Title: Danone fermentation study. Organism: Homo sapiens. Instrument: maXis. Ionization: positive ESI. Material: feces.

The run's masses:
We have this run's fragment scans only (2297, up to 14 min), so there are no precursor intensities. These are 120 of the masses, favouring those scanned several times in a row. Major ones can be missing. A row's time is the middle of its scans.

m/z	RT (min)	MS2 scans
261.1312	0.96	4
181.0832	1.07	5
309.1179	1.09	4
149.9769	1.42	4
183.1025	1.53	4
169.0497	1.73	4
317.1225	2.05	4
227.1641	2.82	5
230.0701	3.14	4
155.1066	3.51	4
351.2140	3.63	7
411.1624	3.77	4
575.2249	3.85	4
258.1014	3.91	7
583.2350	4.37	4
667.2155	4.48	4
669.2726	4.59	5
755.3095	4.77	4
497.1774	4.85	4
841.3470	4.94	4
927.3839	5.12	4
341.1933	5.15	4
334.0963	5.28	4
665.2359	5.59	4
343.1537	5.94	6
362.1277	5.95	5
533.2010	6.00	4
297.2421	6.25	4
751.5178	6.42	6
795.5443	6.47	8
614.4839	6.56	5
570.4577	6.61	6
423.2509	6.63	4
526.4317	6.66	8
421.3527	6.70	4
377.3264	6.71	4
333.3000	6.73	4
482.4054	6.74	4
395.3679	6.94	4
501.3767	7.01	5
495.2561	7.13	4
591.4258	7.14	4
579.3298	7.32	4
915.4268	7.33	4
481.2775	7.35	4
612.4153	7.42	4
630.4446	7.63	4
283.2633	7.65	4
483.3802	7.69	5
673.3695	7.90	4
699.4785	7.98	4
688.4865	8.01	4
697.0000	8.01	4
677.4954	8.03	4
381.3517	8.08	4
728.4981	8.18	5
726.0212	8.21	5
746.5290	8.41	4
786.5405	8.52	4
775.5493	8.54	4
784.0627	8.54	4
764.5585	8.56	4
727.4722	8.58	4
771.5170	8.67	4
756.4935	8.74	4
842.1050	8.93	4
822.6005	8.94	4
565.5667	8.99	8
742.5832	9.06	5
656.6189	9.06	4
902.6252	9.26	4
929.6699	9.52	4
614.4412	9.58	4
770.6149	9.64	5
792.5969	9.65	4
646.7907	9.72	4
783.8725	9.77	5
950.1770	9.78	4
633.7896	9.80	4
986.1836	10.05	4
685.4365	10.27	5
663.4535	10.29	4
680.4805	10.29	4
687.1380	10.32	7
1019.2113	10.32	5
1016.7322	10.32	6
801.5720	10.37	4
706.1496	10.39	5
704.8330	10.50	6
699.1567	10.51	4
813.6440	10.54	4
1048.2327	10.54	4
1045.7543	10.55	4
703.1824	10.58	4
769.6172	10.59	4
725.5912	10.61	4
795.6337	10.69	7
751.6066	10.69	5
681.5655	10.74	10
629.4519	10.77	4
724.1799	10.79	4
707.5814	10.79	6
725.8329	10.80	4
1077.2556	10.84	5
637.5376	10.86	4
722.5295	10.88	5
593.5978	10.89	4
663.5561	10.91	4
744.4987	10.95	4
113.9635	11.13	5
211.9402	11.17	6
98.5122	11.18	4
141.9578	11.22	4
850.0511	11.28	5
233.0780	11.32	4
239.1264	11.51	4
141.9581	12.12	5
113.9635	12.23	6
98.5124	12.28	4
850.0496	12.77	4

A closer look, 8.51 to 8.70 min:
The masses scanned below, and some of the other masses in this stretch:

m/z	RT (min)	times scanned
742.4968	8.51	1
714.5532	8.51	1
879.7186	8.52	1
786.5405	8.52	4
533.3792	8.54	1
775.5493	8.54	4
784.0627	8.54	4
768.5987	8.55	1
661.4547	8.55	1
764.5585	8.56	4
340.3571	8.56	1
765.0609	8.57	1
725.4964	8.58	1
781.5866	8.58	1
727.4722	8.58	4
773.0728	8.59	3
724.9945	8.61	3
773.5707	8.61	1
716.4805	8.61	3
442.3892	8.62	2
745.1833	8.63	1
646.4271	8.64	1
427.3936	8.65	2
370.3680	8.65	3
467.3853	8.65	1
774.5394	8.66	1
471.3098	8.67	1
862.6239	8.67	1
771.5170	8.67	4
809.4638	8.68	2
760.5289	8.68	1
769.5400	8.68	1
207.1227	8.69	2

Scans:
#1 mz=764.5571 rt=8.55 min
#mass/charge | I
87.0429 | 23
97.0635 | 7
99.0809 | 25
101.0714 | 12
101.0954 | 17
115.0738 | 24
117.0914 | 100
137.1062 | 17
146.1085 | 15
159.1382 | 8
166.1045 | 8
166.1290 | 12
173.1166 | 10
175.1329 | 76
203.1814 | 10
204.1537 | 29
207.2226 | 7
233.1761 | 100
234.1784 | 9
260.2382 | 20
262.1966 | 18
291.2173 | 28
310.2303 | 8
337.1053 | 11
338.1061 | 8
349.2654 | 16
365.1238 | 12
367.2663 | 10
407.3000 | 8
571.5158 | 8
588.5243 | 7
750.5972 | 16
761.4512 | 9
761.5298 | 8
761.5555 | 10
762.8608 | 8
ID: Tentatively the lipid PC O-36:6 (C44H78NO7P, [M+H]+). A better scan would help confirm this. Confidence 0.69.
Fragment ions:
- 233.1761 C15H23NO+•
- 175.1329 C9H19O3+
- 173.1166 C9H17O3+
- 159.1382 C9H19O2+
- 117.0914 C6H13O2+
- 101.0954 C6H13O+
- 99.0809 C6H11O+
- 97.0635 C6H9O+
- 87.0429 C4H7O2+

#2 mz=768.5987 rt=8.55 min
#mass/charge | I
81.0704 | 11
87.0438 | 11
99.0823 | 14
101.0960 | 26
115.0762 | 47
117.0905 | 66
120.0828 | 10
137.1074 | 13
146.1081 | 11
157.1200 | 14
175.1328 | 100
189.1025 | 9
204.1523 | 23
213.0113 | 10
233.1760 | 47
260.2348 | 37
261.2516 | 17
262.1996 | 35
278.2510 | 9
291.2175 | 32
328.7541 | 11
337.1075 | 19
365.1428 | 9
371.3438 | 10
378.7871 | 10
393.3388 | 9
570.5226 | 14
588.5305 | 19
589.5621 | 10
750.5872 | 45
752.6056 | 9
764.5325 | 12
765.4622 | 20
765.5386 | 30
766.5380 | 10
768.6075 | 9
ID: Tentatively the lipid HexCer 38:3;O3 (C44H81NO9, [M+H]+). A better scan would help confirm this. Confidence 0.63.
Fragment ions:
- 750.5872 C44H80NO8+
- 570.5226 C38H68NO2+
- 291.2175 C18H29NO2+•
- 262.1996 C13H28NO4+
- 233.1760 C15H23NO+•
- 175.1328 C9H19O3+
- 146.1081 C11H14+•
- 117.0905 C6H13O2+
- 101.0960 C6H13O+
- 87.0438 C4H7O2+
- 81.0704 C6H9+

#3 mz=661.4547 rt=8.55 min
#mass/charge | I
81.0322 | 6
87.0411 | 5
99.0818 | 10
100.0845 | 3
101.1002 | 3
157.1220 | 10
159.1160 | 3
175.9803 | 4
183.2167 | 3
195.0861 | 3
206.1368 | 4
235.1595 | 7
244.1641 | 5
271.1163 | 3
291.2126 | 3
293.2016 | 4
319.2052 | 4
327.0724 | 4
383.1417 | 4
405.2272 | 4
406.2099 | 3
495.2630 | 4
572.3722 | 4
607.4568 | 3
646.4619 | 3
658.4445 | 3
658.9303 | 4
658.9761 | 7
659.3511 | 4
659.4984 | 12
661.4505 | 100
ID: Low-mass fragments fit 159.1160 C12H15+, 157.1220 C9H17O2+. No confident formula. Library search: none.

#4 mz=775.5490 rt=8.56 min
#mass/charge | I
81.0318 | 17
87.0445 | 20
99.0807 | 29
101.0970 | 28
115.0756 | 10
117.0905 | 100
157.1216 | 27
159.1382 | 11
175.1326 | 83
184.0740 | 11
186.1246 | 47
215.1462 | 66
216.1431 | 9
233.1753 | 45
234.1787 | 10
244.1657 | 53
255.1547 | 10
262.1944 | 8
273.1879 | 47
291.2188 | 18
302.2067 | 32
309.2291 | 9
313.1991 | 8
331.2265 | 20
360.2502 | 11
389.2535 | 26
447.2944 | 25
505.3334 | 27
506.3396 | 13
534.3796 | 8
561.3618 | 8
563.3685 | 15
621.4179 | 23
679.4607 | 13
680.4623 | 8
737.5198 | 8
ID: Low-mass fragments fit 159.1382 C9H19O2+, 115.0756 C6H11O2+, 99.0807 C6H11O+, 87.0445 C4H7O2+. No confident formula. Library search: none.

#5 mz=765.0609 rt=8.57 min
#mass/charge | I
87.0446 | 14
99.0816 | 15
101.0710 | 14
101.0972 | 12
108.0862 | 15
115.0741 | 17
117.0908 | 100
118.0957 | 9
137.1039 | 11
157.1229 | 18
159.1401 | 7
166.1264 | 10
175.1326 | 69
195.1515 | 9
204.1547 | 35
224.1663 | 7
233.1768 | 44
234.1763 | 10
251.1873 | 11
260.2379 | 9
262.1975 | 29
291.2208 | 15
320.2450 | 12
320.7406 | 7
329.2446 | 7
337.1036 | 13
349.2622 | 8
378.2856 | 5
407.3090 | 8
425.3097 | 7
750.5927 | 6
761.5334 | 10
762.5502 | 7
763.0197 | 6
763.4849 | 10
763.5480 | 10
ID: Low-mass fragments fit 117.0908 C6H13O2+, 101.0710 C4H9N2O+, 87.0446 C4H7O2+. No confident formula. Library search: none.

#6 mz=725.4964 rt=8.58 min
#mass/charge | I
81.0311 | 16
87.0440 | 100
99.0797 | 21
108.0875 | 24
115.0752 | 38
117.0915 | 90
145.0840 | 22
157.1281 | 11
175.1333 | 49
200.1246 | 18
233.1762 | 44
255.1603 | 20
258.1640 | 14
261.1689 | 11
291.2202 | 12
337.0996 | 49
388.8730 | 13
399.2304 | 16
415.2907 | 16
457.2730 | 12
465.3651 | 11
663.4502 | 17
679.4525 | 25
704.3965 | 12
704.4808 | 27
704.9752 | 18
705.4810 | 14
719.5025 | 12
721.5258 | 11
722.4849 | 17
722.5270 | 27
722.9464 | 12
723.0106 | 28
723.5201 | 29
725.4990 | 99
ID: Precursor loses C2H6O to 679.4525. Low-mass fragments fit 117.0915 C6H13O2+, 115.0752 C6H11O2+, 87.0440 C4H7O2+. No confident formula. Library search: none.

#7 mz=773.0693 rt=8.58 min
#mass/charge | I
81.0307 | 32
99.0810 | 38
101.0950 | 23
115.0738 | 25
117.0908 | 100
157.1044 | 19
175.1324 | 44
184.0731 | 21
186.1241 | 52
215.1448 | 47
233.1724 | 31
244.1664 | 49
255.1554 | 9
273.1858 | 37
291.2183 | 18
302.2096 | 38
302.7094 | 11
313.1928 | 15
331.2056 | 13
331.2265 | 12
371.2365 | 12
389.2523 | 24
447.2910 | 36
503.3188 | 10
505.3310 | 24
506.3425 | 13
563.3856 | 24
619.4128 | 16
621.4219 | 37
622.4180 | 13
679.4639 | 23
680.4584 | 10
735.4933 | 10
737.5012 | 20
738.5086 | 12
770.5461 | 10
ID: Low-mass fragments fit 117.0908 C6H13O2+, 99.0810 C6H11O+. No confident formula. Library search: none.

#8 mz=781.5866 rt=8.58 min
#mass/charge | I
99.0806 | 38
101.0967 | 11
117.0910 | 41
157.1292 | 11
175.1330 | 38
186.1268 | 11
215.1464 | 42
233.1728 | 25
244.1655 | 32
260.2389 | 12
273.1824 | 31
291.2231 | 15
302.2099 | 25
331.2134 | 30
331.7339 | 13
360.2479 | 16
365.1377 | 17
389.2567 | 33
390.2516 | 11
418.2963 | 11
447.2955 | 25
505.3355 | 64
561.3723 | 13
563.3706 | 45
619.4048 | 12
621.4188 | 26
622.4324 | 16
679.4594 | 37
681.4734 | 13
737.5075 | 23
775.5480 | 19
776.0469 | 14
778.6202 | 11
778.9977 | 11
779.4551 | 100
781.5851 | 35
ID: Appears at about the same time as scan 1, and together they fit one molecule, C44H78NO7P, as [M+H]+ there and [M+NH4]+ here. From this scan alone: Low-mass fragments fit 117.0910 C6H13O2+, 101.0967 C6H13O+, 99.0806 C6H11O+. No confident formula. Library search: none.

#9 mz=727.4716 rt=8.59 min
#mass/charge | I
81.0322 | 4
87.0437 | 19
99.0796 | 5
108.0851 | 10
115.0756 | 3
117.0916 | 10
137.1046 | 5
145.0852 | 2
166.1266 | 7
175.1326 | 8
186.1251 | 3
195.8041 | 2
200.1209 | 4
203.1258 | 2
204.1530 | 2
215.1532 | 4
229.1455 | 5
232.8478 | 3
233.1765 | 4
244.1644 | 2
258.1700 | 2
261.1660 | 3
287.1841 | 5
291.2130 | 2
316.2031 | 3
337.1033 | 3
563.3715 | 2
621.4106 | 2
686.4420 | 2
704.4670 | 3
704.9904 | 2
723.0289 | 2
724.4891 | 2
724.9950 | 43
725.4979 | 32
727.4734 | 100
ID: Low-mass fragments fit 115.0756 C6H11O2+, 87.0437 C4H7O2+. No confident formula. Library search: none.

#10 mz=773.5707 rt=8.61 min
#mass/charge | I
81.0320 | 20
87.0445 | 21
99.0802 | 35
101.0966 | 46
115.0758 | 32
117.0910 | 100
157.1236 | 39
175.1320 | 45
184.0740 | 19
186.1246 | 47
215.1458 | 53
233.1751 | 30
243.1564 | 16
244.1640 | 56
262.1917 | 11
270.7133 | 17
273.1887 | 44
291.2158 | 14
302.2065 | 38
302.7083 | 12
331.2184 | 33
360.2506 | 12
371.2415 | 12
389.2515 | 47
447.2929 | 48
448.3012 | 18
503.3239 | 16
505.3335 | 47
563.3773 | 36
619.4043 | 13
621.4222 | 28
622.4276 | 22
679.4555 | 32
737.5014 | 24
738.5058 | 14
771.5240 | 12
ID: Low-mass fragments fit 117.0910 C6H13O2+, 115.0758 C6H11O2+, 101.0966 C6H13O+, 99.0802 C6H11O+, 87.0445 C4H7O2+. No confident formula. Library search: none.

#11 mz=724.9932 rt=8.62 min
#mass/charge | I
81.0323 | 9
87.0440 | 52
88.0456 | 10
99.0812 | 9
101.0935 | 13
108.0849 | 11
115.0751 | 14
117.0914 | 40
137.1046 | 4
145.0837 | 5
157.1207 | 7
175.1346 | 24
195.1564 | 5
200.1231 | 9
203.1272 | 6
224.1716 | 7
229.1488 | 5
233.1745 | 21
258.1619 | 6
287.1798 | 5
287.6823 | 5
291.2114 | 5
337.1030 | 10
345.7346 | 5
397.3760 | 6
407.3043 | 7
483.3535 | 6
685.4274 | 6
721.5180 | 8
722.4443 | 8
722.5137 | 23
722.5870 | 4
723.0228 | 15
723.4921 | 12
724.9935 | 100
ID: Low-mass fragments fit 117.0914 C6H13O2+, 115.0751 C6H11O2+, 87.0440 C4H7O2+. No confident formula. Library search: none.

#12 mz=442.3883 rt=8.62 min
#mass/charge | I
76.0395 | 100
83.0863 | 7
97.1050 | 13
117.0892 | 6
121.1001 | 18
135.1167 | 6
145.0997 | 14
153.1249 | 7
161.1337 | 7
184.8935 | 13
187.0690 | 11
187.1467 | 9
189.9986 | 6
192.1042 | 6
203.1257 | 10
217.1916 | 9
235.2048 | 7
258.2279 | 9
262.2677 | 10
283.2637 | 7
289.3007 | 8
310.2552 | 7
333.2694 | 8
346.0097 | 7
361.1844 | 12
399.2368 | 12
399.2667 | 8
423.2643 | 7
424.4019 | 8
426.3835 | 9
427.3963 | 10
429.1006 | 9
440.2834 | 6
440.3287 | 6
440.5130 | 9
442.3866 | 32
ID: Tentative composition C26H52NO4+. Confidence 0.82.
Fragment ions:
- 442.3866 precursor
- 283.2637 C18H35O2+
- 235.2048 C16H27O+
- 187.1467 C14H19+
- 135.1167 C10H15+
- 121.1001 C9H13+
- 76.0395 C2H6NO2+

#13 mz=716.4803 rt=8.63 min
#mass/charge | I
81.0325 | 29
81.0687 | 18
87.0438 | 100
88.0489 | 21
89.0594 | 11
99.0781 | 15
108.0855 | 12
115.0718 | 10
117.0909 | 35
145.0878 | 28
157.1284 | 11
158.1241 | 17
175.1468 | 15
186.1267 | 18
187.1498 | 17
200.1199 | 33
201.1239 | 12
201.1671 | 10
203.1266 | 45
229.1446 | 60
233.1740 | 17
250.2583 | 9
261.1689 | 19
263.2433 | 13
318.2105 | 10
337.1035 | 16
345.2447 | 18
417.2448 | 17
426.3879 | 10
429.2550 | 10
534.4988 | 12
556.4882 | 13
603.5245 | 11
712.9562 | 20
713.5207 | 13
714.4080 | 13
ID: Low-mass fragments fit 117.0909 C6H13O2+, 89.0594 C4H9O2+, 87.0438 C4H7O2+, 81.0687 C6H9+. No confident formula. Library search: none.

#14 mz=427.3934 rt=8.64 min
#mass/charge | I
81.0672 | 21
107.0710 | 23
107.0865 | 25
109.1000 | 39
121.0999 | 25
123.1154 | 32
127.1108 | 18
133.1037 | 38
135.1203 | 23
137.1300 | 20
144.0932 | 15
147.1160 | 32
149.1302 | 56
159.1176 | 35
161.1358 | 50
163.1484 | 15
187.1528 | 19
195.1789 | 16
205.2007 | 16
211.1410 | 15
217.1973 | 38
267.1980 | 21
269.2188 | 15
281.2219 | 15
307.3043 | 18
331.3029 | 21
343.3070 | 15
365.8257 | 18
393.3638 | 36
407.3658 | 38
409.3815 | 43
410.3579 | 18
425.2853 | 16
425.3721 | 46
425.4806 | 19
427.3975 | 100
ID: Precursor loses H2O to 409.3815. Low-mass fragments fit 163.1484 C12H19+, 147.1160 C11H15+, 109.1000 C8H13+. No confident formula. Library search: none.

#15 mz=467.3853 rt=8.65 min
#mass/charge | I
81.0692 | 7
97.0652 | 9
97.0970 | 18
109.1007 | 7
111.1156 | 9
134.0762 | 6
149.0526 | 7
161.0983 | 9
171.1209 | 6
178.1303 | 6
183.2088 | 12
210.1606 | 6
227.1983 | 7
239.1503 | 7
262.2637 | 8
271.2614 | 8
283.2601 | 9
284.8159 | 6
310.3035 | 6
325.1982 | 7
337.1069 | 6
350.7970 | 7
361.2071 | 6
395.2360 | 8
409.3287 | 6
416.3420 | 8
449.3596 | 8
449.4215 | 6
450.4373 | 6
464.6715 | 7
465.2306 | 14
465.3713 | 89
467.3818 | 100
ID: Tentative composition C30H52NaO2+. A better scan would help confirm this.

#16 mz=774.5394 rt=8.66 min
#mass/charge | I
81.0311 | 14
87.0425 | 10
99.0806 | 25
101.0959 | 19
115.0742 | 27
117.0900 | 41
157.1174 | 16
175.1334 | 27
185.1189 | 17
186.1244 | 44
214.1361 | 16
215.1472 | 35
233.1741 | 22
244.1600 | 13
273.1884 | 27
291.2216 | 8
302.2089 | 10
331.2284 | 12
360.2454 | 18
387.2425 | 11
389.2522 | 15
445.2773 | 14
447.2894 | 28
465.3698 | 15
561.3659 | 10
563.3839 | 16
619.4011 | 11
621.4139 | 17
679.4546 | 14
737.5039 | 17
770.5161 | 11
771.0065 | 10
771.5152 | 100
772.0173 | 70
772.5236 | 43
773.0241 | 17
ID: Low-mass fragments fit 101.0959 C6H13O+, 99.0806 C6H11O+. No confident formula. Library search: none.

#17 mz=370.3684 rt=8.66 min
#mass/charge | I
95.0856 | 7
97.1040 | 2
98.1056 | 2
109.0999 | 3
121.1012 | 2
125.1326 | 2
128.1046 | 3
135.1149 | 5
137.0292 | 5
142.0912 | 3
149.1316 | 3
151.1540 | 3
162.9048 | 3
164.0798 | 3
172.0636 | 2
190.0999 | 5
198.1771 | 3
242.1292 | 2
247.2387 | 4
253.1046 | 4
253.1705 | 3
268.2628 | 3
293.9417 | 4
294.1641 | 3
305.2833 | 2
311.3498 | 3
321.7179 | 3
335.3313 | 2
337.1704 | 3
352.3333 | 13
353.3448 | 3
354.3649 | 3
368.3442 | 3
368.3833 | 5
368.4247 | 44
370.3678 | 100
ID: Tentative composition C23H48NO2+.

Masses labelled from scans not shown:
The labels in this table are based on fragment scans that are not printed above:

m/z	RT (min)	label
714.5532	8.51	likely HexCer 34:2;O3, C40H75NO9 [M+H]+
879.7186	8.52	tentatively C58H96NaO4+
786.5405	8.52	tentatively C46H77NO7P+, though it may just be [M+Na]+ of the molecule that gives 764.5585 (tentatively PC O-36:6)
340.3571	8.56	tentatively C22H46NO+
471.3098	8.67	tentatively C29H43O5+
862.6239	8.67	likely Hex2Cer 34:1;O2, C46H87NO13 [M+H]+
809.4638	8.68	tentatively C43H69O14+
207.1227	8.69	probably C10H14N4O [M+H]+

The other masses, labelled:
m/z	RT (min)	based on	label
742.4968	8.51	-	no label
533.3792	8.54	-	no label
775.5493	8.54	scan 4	no label
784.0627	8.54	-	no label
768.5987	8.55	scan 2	tentatively HexCer 38:3;O3, C44H81NO9 [M+H]+
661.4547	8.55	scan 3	no label
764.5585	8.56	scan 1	tentatively PC O-36:6, C44H78NO7P [M+H]+
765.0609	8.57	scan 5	no label
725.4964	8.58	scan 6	no label
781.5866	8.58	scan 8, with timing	probably [M+NH4]+ of the molecule that gives 764.5585 (tentatively PC O-36:6)
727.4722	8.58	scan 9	no label
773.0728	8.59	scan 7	no label
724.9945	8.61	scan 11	no label
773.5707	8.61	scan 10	no label
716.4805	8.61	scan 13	no label
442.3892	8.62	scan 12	tentatively C26H52NO4+
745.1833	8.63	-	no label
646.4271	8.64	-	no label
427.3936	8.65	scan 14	no label
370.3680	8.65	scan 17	tentatively C23H48NO2+
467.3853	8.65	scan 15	tentatively C30H52NaO2+
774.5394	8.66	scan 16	no label
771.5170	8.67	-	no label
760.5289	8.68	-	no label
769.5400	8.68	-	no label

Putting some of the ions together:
- At 8.56 min, 2 masses probably come from one molecule, tentatively PC O-36:6 (C44H78NO7P): 764.5585 [M+H]+ and 781.5866 [M+NH4]+.